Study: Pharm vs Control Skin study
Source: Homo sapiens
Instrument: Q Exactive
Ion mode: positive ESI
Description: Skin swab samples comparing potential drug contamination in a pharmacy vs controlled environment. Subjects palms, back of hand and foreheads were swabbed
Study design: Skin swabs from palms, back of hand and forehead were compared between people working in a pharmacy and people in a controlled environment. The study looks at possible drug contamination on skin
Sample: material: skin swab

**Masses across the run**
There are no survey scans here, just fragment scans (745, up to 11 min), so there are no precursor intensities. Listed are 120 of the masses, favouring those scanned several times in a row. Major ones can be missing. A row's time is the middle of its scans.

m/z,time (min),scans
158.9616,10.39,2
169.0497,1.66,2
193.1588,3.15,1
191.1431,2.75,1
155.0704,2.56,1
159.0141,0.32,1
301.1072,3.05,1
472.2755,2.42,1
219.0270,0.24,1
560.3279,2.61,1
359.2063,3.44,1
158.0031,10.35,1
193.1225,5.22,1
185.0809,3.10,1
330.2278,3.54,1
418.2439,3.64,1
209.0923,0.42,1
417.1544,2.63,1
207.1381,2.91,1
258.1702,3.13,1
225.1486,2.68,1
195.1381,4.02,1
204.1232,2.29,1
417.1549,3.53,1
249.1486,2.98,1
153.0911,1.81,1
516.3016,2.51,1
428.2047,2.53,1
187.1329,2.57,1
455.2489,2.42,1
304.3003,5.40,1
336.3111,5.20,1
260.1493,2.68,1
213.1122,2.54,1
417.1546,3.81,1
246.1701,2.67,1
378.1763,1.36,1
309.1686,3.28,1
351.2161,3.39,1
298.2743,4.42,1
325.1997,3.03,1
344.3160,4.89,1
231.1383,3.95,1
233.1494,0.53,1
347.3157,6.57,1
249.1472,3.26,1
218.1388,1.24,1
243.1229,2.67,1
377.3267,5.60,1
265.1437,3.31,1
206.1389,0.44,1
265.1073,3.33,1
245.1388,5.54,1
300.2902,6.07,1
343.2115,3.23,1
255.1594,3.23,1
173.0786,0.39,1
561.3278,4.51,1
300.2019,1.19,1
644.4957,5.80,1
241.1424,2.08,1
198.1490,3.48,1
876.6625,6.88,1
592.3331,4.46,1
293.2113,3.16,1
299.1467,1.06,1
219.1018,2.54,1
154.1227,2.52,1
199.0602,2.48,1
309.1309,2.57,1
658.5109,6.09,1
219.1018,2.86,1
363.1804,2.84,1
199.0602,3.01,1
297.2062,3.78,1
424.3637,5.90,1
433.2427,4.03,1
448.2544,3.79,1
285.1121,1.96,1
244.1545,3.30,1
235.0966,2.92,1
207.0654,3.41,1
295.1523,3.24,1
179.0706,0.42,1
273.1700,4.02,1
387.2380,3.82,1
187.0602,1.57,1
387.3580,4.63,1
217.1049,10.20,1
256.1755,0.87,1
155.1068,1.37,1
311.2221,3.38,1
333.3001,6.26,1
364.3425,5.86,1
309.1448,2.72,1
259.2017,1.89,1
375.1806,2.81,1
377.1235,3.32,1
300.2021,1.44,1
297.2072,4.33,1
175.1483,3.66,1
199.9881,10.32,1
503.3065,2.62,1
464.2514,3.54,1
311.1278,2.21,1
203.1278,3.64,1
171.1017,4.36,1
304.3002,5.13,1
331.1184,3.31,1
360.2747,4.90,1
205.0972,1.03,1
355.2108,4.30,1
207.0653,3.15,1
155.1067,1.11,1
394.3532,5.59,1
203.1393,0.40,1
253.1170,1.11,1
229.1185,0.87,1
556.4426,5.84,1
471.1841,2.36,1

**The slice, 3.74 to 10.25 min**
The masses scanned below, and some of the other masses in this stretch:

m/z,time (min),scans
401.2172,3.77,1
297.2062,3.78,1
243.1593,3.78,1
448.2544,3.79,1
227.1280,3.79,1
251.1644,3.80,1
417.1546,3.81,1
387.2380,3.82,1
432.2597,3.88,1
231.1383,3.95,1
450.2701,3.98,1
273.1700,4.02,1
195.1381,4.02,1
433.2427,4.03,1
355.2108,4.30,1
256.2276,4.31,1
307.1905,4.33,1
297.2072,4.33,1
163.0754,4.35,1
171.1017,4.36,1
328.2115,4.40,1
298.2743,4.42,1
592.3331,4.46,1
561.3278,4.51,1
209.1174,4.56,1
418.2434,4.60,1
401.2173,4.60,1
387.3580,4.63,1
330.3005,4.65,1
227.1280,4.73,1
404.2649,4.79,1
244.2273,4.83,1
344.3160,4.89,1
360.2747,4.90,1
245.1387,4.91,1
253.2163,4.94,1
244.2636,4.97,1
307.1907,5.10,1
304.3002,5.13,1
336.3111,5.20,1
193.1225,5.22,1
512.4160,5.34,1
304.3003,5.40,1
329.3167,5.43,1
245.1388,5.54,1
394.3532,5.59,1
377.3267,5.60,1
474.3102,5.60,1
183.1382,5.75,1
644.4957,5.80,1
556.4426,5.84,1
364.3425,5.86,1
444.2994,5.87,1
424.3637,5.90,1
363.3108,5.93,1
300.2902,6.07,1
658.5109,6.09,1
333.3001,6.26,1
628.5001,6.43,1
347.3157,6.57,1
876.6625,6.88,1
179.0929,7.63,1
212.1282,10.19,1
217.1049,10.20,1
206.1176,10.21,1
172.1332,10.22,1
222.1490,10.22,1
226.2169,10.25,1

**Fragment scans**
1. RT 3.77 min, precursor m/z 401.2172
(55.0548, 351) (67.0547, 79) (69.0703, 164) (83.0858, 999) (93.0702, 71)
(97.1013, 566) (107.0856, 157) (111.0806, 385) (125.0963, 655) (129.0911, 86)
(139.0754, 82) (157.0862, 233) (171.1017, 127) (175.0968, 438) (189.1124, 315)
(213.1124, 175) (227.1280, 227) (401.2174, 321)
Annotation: Best ion formula, uncertain: C20H33O8+.
Annotated peaks: m/z 55.0548 C4H7+ | m/z 67.0547 C5H7+ | m/z 69.0703 C5H9+ | m/z 83.0858 C6H11+ | m/z 93.0702 C7H9+ | m/z 97.1013 C7H13+ | m/z 107.0856 C8H11+ | m/z 111.0806 C7H11O+ | m/z 125.0963 C8H13O+ | m/z 129.0911 C7H13O2+ | m/z 139.0754 C8H11O2+ | m/z 157.0862 C8H13O3+ | m/z 171.1017 C9H15O3+ | m/z 175.0968 C8H15O4+ | m/z 189.1124 C9H17O4+ | m/z 213.1124 C11H17O4+ (C9H16O4 lost) | m/z 227.1280 C12H19O4+ (C8H14O4 lost) | m/z 401.2174 precursor

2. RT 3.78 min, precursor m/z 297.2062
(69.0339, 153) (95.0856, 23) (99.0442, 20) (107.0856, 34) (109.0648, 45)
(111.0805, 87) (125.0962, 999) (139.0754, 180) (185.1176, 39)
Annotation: Best ion formula, uncertain: C17H29O4+.
Annotated peaks: m/z 69.0339 C4H5O+ | m/z 109.0648 C7H9O+ (C10H20O3 lost) | m/z 111.0805 C7H11O+ (C10H18O3 lost) | m/z 125.0962 C8H13O+ (C9H16O3 lost) | m/z 139.0754 C8H11O2+ (C9H18O2 lost)

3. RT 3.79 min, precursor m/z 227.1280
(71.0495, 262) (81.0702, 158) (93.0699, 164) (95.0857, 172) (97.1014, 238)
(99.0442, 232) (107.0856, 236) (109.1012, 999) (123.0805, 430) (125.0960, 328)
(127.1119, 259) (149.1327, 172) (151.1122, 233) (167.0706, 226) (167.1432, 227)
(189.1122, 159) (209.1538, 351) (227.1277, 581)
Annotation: Ion formula C12H19O4+; adduct and structure open. May be an in-source fragment.
Annotated peaks: m/z 71.0495 C4H7O+ (C8H12O3 lost) | m/z 81.0702 C6H9+ (C6H10O4 lost) | m/z 93.0699 C7H9+ (C5H10O4 lost) | m/z 95.0857 C7H11+ (C5H8O4 lost) | m/z 97.1014 C7H13+ (C5H6O4 lost) | m/z 99.0442 C5H7O2+ (C7H12O2 lost) | m/z 107.0856 C8H11+ (C4H8O4 lost) | m/z 109.1012 C8H13+ (C4H6O4 lost) | m/z 123.0805 C8H11O+ (C4H8O3 lost) | m/z 125.0960 C8H13O+ (C4H6O3 lost) | m/z 127.1119 C8H15O+ (C4H4O3 lost) | m/z 149.1327 C11H17+ (CH2O4 lost) | m/z 151.1122 C10H15O+ (C2H4O3 lost) | m/z 167.0706 C9H11O3+ (C3H8O lost) | m/z 189.1122 C9H17O4+ (C3H2 lost) | m/z 227.1277 precursor

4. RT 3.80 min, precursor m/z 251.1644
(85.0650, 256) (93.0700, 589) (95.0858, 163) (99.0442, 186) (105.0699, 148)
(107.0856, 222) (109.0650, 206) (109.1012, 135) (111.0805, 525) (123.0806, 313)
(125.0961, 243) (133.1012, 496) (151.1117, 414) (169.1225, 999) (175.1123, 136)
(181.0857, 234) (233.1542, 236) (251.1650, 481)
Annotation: Ion formula C15H23O3+; adduct and structure open.
Annotated peaks: m/z 85.0650 C5H9O+ (C10H14O2 lost) | m/z 93.0700 C7H9+ (C8H14O3 lost) | m/z 95.0858 C7H11+ (C8H12O3 lost) | m/z 99.0442 C5H7O2+ (C10H16O lost) | m/z 105.0699 C8H9+ (C7H14O3 lost) | m/z 107.0856 C8H11+ (C7H12O3 lost) | m/z 109.0650 C7H9O+ (C8H14O2 lost) | m/z 109.1012 C8H13+ (C7H10O3 lost) | m/z 111.0805 C7H11O+ (C8H12O2 lost) | m/z 123.0806 C8H11O+ (C7H12O2 lost) | m/z 125.0961 C8H13O+ (C7H10O2 lost) | m/z 133.1012 C10H13+ (C5H10O3 lost) | m/z 151.1117 C10H15O+ (C5H8O2 lost) | m/z 169.1225 C10H17O2+ (C5H6O lost) | m/z 175.1123 C12H15O+ (C3H8O2 lost) | m/z 181.0857 C10H13O3+ (C5H10 lost) | m/z 233.1542 C15H21O2+ (H2O lost) | m/z 251.1650 precursor

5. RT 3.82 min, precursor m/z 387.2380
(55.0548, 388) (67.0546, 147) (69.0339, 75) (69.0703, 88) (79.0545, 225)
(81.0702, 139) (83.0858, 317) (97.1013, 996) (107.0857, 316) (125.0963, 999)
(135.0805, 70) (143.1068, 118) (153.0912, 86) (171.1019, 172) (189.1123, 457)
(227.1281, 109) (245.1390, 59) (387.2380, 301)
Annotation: Ion formula C20H35O7+; adduct and structure open.
Annotated peaks: m/z 55.0548 C4H7+ | m/z 67.0546 C5H7+ | m/z 69.0339 C4H5O+ | m/z 69.0703 C5H9+ | m/z 79.0545 C6H7+ | m/z 81.0702 C6H9+ | m/z 83.0858 C6H11+ | m/z 97.1013 C7H13+ | m/z 107.0857 C8H11+ | m/z 125.0963 C8H13O+ | m/z 135.0805 C9H11O+ | m/z 143.1068 C8H15O2+ | m/z 153.0912 C9H13O2+ | m/z 171.1019 C9H15O3+ | m/z 189.1123 C9H17O4+ (C11H18O3 lost) | m/z 227.1281 C12H19O4+ (C8H16O3 lost) | m/z 245.1390 C12H21O5+ (C8H14O2 lost) | m/z 387.2380 precursor

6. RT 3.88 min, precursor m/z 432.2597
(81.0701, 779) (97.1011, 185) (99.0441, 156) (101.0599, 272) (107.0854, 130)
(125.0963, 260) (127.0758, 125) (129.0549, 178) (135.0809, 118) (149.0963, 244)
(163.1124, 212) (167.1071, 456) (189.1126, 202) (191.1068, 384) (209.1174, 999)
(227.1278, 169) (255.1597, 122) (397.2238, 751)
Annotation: Ion C21H38NO8+, likely [M+NH4]+ of C21H34O8; structure open.
Annotated peaks: m/z 81.0701 C6H9+ | m/z 97.1011 C7H13+ | m/z 99.0441 C5H7O2+ | m/z 101.0599 C5H9O2+ | m/z 107.0854 C8H11+ | m/z 125.0963 C8H13O+ | m/z 127.0758 C7H11O2+ | m/z 129.0549 C6H9O3+ | m/z 135.0809 C9H11O+ | m/z 149.0963 C10H13O+ | m/z 163.1124 C11H15O+ | m/z 167.1071 C10H15O2+ | m/z 189.1126 C9H17O4+ | m/z 191.1068 C12H15O2+ | m/z 209.1174 C12H17O3+ | m/z 227.1278 C12H19O4+ | m/z 255.1597 C14H23O4+ (C7H15NO4 lost) | m/z 397.2238 C21H33O7+ (H2O + NH3 lost)

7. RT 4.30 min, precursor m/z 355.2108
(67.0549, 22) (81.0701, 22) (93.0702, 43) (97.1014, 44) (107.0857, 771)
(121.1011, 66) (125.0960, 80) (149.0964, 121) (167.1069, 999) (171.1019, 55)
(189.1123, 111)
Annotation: Ion C19H31O6+, likely [M+H]+ of C19H30O6; structure open.
Annotated peaks: m/z 93.0702 C7H9+ | m/z 97.1014 C7H13+ | m/z 107.0857 C8H11+ | m/z 121.1011 C9H13+ | m/z 125.0960 C8H13O+ | m/z 149.0964 C10H13O+ | m/z 167.1069 C10H15O2+ (C9H16O4 lost) | m/z 171.1019 C9H15O3+ (C10H16O3 lost) | m/z 189.1123 C9H17O4+ (C10H14O2 lost)

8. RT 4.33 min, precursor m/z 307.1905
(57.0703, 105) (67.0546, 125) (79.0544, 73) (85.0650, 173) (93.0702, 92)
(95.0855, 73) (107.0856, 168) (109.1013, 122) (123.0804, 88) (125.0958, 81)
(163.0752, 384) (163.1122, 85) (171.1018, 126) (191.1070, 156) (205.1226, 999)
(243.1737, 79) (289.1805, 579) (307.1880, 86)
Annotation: Ion formula C18H27O4+; adduct and structure open.
Annotated peaks: m/z 57.0703 C4H9+ | m/z 67.0546 C5H7+ | m/z 79.0544 C6H7+ | m/z 85.0650 C5H9O+ | m/z 93.0702 C7H9+ | m/z 95.0855 C7H11+ | m/z 107.0856 C8H11+ | m/z 109.1013 C8H13+ (C10H14O4 lost) | m/z 123.0804 C8H11O+ (C10H16O3 lost) | m/z 125.0958 C8H13O+ (C10H14O3 lost) | m/z 163.0752 C10H11O2+ (C8H16O2 lost) | m/z 163.1122 C11H15O+ (C7H12O3 lost) | m/z 171.1018 C9H15O3+ (C9H12O lost) | m/z 191.1070 C12H15O2+ (C6H12O2 lost) | m/z 205.1226 C13H17O2+ (C5H10O2 lost) | m/z 243.1737 C17H23O+ (CH2O2 + H2O lost) | m/z 289.1805 C18H25O3+ (H2O lost) | m/z 307.1880 precursor

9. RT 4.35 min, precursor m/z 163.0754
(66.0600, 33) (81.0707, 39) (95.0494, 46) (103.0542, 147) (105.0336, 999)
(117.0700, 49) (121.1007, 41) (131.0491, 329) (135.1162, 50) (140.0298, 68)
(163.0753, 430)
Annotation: Ion formula C10H11O2+; adduct and structure open.
Annotated peaks: m/z 95.0494 C6H7O+ (C4H4O lost) | m/z 103.0542 C8H7+ (C2H4O2 lost) | m/z 105.0336 C7H5O+ (C3H6O lost) | m/z 117.0700 C9H9+ (CH2O2 lost) | m/z 131.0491 C9H7O+ (CH4O lost) | m/z 163.0753 precursor

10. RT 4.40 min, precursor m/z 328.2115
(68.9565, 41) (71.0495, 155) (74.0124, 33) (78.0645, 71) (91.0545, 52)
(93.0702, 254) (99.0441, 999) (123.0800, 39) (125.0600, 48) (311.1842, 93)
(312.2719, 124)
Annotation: Ion C17H30NO5+, likely [M+NH4]+ of C17H26O5; structure open. Likely class: Carboxylic acids and derivatives.
Annotated peaks: m/z 71.0495 C4H7O+ | m/z 91.0545 C7H7+ | m/z 93.0702 C7H9+ | m/z 99.0441 C5H7O2+ | m/z 125.0600 C7H9O2+

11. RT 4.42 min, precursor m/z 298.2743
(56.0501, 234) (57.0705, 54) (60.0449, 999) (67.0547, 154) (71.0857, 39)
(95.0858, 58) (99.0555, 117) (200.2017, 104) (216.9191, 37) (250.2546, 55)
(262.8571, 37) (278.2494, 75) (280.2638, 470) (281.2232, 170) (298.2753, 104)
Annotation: Ion formula C18H36NO2+; adduct and structure open.
Annotated peaks: m/z 56.0501 C3H6N+ | m/z 57.0705 C4H9+ | m/z 60.0449 C2H6NO+ | m/z 67.0547 C5H7+ | m/z 95.0858 C7H11+ | m/z 200.2017 C12H26NO+ (C6H10O lost) | m/z 280.2638 C18H34NO+ (H2O lost) | m/z 298.2753 precursor

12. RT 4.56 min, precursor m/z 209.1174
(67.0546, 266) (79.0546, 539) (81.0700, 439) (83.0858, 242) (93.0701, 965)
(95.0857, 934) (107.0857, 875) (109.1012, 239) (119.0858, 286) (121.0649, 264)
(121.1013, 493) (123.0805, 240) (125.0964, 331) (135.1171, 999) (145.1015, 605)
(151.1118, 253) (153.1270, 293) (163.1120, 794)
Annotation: Ion formula C12H17O3+; adduct and structure open.
Annotated peaks: m/z 67.0546 C5H7+ (C7H10O3 lost) | m/z 79.0546 C6H7+ (C6H10O3 lost) | m/z 81.0700 C6H9+ (C6H8O3 lost) | m/z 83.0858 C6H11+ (C6H6O3 lost) | m/z 93.0701 C7H9+ (C5H8O3 lost) | m/z 95.0857 C7H11+ (C5H6O3 lost) | m/z 107.0857 C8H11+ (C4H6O3 lost) | m/z 109.1012 C8H13+ (C4H4O3 lost) | m/z 119.0858 C9H11+ (C3H6O3 lost) | m/z 121.0649 C8H9O+ (C4H8O2 lost) | m/z 121.1013 C9H13+ (C3H4O3 lost) | m/z 123.0805 C8H11O+ (C4H6O2 lost) | m/z 125.0964 C8H13O+ (C4H4O2 lost) | m/z 135.1171 C10H15+ (C2H2O3 lost) | m/z 145.1015 C11H13+ (CH2O2 + H2O lost) | m/z 151.1118 C10H15O+ (C2H2O2 lost) | m/z 153.1270 C10H17O+ (C2O2 lost) | m/z 163.1120 C11H15O+ (CH2O2 lost)

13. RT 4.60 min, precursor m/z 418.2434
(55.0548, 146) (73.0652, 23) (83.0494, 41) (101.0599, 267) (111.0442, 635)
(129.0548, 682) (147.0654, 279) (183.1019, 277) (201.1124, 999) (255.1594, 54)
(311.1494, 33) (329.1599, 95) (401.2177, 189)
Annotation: Tentative: (AA-BD)2 cylic (C20H32O8, [M+NH4]+), O=C1CCCCC(=O)OCCCCOC(=O)CCCCC(=O)OCCCCO1, or a close isomer.
Annotated peaks: m/z 55.0548 C4H7+ | m/z 83.0494 C5H7O+ | m/z 101.0599 C5H9O2+ | m/z 111.0442 C6H7O2+ | m/z 129.0548 C6H9O3+ | m/z 147.0654 C6H11O4+ | m/z 183.1019 C10H15O3+ | m/z 201.1124 C10H17O4+ | m/z 255.1594 C14H23O4+ (C6H13NO4 lost) | m/z 401.2177 C20H33O8+ (NH3 lost)

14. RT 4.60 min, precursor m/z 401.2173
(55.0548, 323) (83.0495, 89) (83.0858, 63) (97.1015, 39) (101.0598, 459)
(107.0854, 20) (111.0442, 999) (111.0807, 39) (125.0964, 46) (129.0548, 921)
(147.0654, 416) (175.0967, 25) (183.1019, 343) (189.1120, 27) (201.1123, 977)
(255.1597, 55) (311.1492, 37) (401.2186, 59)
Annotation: Appears at about the same time as scan 13, and together they fit one molecule, C20H32O8, as [M+NH4]+ there and [M+H]+ here. That would make the ion C20H33O8+.
Annotated peaks: m/z 55.0548 C4H7+ | m/z 83.0495 C5H7O+ | m/z 83.0858 C6H11+ | m/z 101.0598 C5H9O2+ | m/z 111.0442 C6H7O2+ | m/z 125.0964 C8H13O+ | m/z 129.0548 C6H9O3+ | m/z 147.0654 C6H11O4+ | m/z 183.1019 C10H15O3+ | m/z 201.1123 C10H17O4+ | m/z 255.1597 C14H23O4+ (C6H10O4 lost) | m/z 401.2186 precursor

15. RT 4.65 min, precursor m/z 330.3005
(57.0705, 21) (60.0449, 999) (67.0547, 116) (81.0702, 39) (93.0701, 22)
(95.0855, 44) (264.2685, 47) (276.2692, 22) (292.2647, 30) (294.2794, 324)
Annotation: Ion C19H40NO3+, likely [M+H]+ of C19H39NO3; structure open.
Structure candidates for C19H39NO3 [M+H]+, most likely first: Penaresidin A, CCC(C)C(O)CCCCCCCCCCC1NC(CO)C1O (6%) | CCC(C)CC(O)CCCCCCCCCC1NC(CO)C1O (4%) | not listed (90%)
Annotated peaks: m/z 60.0449 C2H6NO+ | m/z 67.0547 C5H7+ | m/z 95.0855 C7H11+ | m/z 264.2685 C18H34N+ | m/z 294.2794 C19H36NO+ (2 H2O lost)

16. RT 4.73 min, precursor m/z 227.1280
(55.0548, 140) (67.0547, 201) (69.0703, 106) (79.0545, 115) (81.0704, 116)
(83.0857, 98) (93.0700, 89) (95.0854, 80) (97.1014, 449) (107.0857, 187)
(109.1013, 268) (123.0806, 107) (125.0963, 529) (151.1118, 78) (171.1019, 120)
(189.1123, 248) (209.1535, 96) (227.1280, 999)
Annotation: Ion formula C12H19O4+; adduct and structure open.
Annotated peaks: m/z 55.0548 C4H7+ (C8H12O4 lost) | m/z 67.0547 C5H7+ (C7H12O4 lost) | m/z 69.0703 C5H9+ (C7H10O4 lost) | m/z 79.0545 C6H7+ (C6H12O4 lost) | m/z 81.0704 C6H9+ (C6H10O4 lost) | m/z 83.0857 C6H11+ (C6H8O4 lost) | m/z 93.0700 C7H9+ (C5H10O4 lost) | m/z 95.0854 C7H11+ (C5H8O4 lost) | m/z 97.1014 C7H13+ (C5H6O4 lost) | m/z 107.0857 C8H11+ (C4H8O4 lost) | m/z 109.1013 C8H13+ (C4H6O4 lost) | m/z 123.0806 C8H11O+ (C4H8O3 lost) | m/z 125.0963 C8H13O+ (C4H6O3 lost) | m/z 151.1118 C10H15O+ (C2H4O3 lost) | m/z 171.1019 C9H15O3+ (C3H4O lost) | m/z 189.1123 C9H17O4+ (C3H2 lost) | m/z 227.1280 precursor

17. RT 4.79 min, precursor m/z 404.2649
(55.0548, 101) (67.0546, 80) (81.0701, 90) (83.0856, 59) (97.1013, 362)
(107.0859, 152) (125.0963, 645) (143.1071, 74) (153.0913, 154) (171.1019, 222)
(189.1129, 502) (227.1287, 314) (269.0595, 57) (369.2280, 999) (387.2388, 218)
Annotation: Ion C20H38NO7+, likely [M+NH4]+ of C20H34O7; structure open.
Annotated peaks: m/z 55.0548 C4H7+ | m/z 67.0546 C5H7+ | m/z 81.0701 C6H9+ | m/z 83.0856 C6H11+ | m/z 97.1013 C7H13+ | m/z 107.0859 C8H11+ | m/z 125.0963 C8H13O+ | m/z 143.1071 C8H15O2+ | m/z 153.0913 C9H13O2+ | m/z 171.1019 C9H15O3+ | m/z 189.1129 C9H17O4+ | m/z 227.1287 C12H19O4+ (C8H19NO3 lost) | m/z 369.2280 C20H33O6+ (H2O + NH3 lost) | m/z 387.2388 C20H35O7+ (NH3 lost)

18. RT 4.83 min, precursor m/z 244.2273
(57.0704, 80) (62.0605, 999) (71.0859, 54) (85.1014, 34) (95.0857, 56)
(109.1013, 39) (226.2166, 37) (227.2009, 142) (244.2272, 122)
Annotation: [M+H]+ of N-lauroylethanolamine (C14H29NO2); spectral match. OCCNC(=O)CCCCCCCCCCC Branching and double-bond position are not determined by this spectrum. Class: Organonitrogen compounds.
Annotated peaks: m/z 57.0704 C4H9+ (C10H21NO2 lost) | m/z 62.0605 C2H8NO+ (C12H22O lost) | m/z 71.0859 C5H11+ (C9H19NO2 lost) | m/z 95.0857 C7H11+ | m/z 109.1013 C8H13+ | m/z 226.2166 C14H28NO+ (H2O lost) | m/z 227.2009 C14H27O2+ (NH3 lost) | m/z 244.2272 precursor

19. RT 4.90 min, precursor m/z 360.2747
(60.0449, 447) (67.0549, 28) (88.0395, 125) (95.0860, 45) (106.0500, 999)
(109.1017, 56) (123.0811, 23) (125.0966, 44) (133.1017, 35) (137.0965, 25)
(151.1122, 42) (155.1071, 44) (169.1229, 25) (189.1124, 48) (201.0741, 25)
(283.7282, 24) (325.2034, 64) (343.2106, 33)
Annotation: Ion C19H38NO5+, likely [M+H]+ of C19H37NO5; structure open. Likely class: Carboxylic acids and derivatives.
Structure candidates for C19H37NO5 [M+H]+, most likely first: O=C(CCCCCCCCCCCCCCCO)NC(CO)C(=O)O (in silico) (10%) | 3-hydroxyhexadecanoyl serine, CCCCCCCCCCCCCC(O)CC(=O)NC(CO)C(=O)O (in silico) (4%) | not listed (86%)
Annotated peaks: m/z 60.0449 C2H6NO+ | m/z 88.0395 C3H6NO2+ | m/z 95.0860 C7H11+ | m/z 106.0500 C3H8NO3+ | m/z 109.1017 C8H13+ | m/z 125.0966 C8H13O+ | m/z 151.1122 C10H15O+ | m/z 155.1071 C9H15O2+ | m/z 189.1124 C9H17O4+ (C10H21NO lost)

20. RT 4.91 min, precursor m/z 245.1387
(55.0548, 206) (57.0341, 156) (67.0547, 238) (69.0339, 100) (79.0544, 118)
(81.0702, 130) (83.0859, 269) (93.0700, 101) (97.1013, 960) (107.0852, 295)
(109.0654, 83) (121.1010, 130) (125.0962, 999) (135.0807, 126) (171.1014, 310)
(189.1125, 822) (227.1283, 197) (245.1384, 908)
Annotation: Ion formula C12H21O5+; adduct and structure open.
Annotated peaks: m/z 55.0548 C4H7+ (C8H14O5 lost) | m/z 57.0341 C3H5O+ (C9H16O4 lost) | m/z 67.0547 C5H7+ (C7H14O5 lost) | m/z 69.0339 C4H5O+ (C8H16O4 lost) | m/z 79.0544 C6H7+ (C6H14O5 lost) | m/z 81.0702 C6H9+ (C6H12O5 lost) | m/z 83.0859 C6H11+ (C6H10O5 lost) | m/z 93.0700 C7H9+ (C5H12O5 lost) | m/z 97.1013 C7H13+ (C5H8O5 lost) | m/z 107.0852 C8H11+ (C4H10O5 lost) | m/z 109.0654 C7H9O+ (C5H12O4 lost) | m/z 121.1010 C9H13+ (C3H8O5 lost) | m/z 125.0962 C8H13O+ (C4H8O4 lost) | m/z 135.0807 C9H11O+ | m/z 171.1014 C9H15O3+ (C3H6O2 lost) | m/z 189.1125 C9H17O4+ (C3H4O lost) | m/z 227.1283 C12H19O4+ (H2O lost) | m/z 245.1384 precursor

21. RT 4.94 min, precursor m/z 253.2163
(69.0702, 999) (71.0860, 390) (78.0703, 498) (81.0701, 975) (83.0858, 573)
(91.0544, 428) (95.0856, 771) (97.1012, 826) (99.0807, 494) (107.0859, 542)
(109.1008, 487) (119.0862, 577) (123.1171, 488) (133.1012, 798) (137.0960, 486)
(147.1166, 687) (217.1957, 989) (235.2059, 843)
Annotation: Ion formula C16H29O2+; adduct and structure open.
Annotated peaks: m/z 69.0702 C5H9+ (C11H20O2 lost) | m/z 71.0860 C5H11+ (C11H18O2 lost) | m/z 81.0701 C6H9+ (C10H20O2 lost) | m/z 83.0858 C6H11+ (C10H18O2 lost) | m/z 91.0544 C7H7+ | m/z 95.0856 C7H11+ (C9H18O2 lost) | m/z 97.1012 C7H13+ (C9H16O2 lost) | m/z 99.0807 C6H11O+ (C10H18O lost) | m/z 107.0859 C8H11+ (C8H18O2 lost) | m/z 109.1008 C8H13+ (C8H16O2 lost) | m/z 119.0862 C9H11+ | m/z 123.1171 C9H15+ (C7H14O2 lost) | m/z 133.1012 C10H13+ | m/z 137.0960 C9H13O+ (C7H16O lost) | m/z 217.1957 C16H25+ (2 H2O lost) | m/z 235.2059 C16H27O+ (H2O lost)

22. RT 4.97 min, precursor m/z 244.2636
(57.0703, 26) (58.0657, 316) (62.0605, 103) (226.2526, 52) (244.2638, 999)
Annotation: Ion C15H34NO+, likely [M+H]+ of C15H33NO; structure open.
Annotated peaks: m/z 57.0703 C4H9+ (C11H25NO lost) | m/z 58.0657 C3H8N+ (C12H26O lost) | m/z 62.0605 C2H8NO+ (C13H26 lost) | m/z 226.2526 C15H32N+ (H2O lost) | m/z 244.2638 precursor

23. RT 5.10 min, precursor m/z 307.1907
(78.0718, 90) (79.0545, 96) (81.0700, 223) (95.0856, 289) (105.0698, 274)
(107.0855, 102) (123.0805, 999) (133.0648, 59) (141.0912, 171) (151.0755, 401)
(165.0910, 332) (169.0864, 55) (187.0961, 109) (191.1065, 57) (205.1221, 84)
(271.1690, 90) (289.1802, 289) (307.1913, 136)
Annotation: Ion formula C18H27O4+; adduct and structure open.
Annotated peaks: m/z 79.0545 C6H7+ | m/z 81.0700 C6H9+ | m/z 95.0856 C7H11+ | m/z 105.0698 C8H9+ | m/z 107.0855 C8H11+ | m/z 123.0805 C8H11O+ (C10H16O3 lost) | m/z 133.0648 C9H9O+ (C9H18O3 lost) | m/z 141.0912 C8H13O2+ (C10H14O2 lost) | m/z 151.0755 C9H11O2+ (C9H16O2 lost) | m/z 165.0910 C10H13O2+ (C8H14O2 lost) | m/z 169.0864 C9H13O3+ (C9H14O lost) | m/z 187.0961 C9H15O4+ (C9H12 lost) | m/z 191.1065 C12H15O2+ (C6H12O2 lost) | m/z 205.1221 C13H17O2+ (C5H10O2 lost) | m/z 271.1690 C18H23O2+ (2 H2O lost) | m/z 289.1802 C18H25O3+ (H2O lost) | m/z 307.1913 precursor

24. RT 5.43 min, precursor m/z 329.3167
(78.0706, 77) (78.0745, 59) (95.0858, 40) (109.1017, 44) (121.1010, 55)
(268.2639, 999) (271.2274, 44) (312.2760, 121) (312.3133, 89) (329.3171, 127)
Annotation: Best ion formula, uncertain: C19H41N2O2+.
Structure candidates for C19H40N2O2 [M+H]+, most likely first: N,N-dimethyl-3-(tetradecanoylamino)propan-1-amine oxide, CCCCCCCCCCCCCC(=O)NCCC[N+](C)(C)[O-] (46%) | 6-(2-hydroxyethylamino)-N-undecylhexanamide, CCCCCCCCCCCNC(=O)CCCCCNCCO (3%) | not listed (51%)
Annotated peaks: m/z 109.1017 C8H13+ | m/z 121.1010 C9H13+ | m/z 268.2639 C17H34NO+ (C2H7NO lost) | m/z 329.3171 precursor

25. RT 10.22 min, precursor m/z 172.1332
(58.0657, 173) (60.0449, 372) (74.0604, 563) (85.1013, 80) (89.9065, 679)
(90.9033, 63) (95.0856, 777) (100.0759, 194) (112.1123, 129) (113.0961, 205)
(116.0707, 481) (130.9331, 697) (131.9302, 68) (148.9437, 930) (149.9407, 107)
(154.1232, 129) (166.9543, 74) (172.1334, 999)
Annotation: Ion formula C9H18NO2+; adduct and structure open.
Annotated peaks: m/z 58.0657 C3H8N+ (C6H10O2 lost) | m/z 60.0449 C2H6NO+ (C7H12O lost) | m/z 74.0604 C3H8NO+ (C6H10O lost) | m/z 85.1013 C6H13+ (C3H5NO2 lost) | m/z 95.0856 C7H11+ (C2H7NO2 lost) | m/z 100.0759 C5H10NO+ (C4H8O lost) | m/z 112.1123 C7H14N+ (C2H4O2 lost) | m/z 113.0961 C7H13O+ (C2H5NO lost) | m/z 116.0707 C5H10NO2+ (C4H8 lost) | m/z 154.1232 C9H16NO+ (H2O lost) | m/z 172.1334 precursor

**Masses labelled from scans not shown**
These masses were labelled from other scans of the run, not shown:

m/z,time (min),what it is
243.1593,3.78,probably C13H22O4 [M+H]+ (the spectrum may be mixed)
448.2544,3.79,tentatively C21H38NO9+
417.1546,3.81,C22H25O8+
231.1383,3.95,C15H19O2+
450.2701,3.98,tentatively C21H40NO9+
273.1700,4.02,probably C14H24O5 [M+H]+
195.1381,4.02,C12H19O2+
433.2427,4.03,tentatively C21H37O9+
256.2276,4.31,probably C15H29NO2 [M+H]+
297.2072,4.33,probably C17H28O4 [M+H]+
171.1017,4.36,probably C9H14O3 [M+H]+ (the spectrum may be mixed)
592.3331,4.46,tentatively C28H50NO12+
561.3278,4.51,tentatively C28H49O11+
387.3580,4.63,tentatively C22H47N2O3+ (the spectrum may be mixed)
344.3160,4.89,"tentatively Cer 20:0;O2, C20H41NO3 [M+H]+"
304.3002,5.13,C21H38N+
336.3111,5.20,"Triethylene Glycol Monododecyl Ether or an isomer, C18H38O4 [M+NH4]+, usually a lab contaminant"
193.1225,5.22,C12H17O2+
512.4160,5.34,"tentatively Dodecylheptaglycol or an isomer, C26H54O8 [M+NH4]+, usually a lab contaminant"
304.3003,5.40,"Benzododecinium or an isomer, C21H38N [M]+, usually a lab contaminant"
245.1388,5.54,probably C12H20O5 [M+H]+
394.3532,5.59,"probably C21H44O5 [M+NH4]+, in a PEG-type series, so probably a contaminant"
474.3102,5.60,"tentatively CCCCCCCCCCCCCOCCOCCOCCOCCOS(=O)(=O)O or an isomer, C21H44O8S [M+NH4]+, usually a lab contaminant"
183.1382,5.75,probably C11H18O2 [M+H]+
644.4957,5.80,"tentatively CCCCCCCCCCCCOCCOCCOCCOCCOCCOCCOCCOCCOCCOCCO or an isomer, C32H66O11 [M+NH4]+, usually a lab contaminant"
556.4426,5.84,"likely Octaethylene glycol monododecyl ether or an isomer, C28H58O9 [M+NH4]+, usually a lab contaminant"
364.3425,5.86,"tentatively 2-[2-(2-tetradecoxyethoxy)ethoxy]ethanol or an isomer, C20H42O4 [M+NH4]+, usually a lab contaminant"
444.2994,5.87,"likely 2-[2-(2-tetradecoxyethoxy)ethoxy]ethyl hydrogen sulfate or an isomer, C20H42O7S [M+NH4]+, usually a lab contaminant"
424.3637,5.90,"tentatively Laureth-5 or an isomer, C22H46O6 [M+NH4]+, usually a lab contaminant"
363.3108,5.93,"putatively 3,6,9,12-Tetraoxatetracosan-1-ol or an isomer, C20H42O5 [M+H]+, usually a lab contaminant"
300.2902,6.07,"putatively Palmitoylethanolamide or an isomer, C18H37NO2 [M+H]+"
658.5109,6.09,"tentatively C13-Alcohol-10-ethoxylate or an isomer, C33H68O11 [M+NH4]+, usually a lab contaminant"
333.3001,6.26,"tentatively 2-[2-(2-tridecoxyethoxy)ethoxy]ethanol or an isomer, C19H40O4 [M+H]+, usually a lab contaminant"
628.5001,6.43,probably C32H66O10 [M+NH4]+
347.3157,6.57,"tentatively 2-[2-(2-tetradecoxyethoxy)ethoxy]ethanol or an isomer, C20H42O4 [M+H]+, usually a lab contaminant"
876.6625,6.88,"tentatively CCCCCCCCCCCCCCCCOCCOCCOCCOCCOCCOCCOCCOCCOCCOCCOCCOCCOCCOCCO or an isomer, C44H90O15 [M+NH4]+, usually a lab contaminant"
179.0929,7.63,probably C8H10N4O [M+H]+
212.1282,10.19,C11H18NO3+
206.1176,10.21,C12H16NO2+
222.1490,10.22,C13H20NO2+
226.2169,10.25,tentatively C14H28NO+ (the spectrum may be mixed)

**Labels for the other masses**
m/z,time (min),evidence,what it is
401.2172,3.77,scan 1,tentatively C20H33O8+
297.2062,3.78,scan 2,tentatively C17H29O4+
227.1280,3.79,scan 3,C12H19O4+
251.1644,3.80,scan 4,C15H23O3+
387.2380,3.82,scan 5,C20H35O7+
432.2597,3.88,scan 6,probably C21H34O8 [M+NH4]+
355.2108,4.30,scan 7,probably C19H30O6 [M+H]+
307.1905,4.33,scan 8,C18H27O4+
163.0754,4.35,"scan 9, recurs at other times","C10H11O2+ (perhaps background, or a peak's tail)"
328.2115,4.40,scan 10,probably C17H26O5 [M+NH4]+
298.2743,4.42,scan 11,C18H36NO2+
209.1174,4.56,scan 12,C12H17O3+
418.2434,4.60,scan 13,"tentatively (AA-BD)2 cylic or an isomer, C20H32O8 [M+NH4]+, usually a lab contaminant"
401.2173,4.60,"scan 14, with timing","probably [M+H]+ of the molecule that gives 418.2434 (tentatively (AA-BD)2 cylic or an isomer), usually a lab contaminant"
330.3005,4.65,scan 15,probably C19H39NO3 [M+H]+
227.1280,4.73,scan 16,C12H19O4+
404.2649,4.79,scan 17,probably C20H34O7 [M+NH4]+
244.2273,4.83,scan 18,"putatively N-lauroylethanolamine or an isomer, C14H29NO2 [M+H]+"
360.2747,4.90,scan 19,probably C19H37NO5 [M+H]+
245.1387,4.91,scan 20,C12H21O5+
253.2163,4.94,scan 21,C16H29O2+
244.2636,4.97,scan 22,probably C15H33NO [M+H]+
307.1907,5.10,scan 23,C18H27O4+
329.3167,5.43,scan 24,tentatively C19H41N2O2+
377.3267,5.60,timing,"probably [M+H]+ of the molecule that gives 394.3532 (C21H44O5), in a PEG-type series, so probably a contaminant"
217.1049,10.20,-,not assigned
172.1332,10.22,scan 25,C9H18NO2+

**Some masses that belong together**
- At 4.60 min, 2 masses probably come from one molecule, tentatively (AA-BD)2 cylic or an isomer (C20H32O8), usually a lab contaminant: 418.2434 [M+NH4]+ and 401.2173 [M+H]+.
- At 5.59 min, 2 masses probably come from one molecule, C21H44O5, in a PEG-type series, so probably a contaminant: 394.3532 [M+NH4]+ and 377.3267 [M+H]+.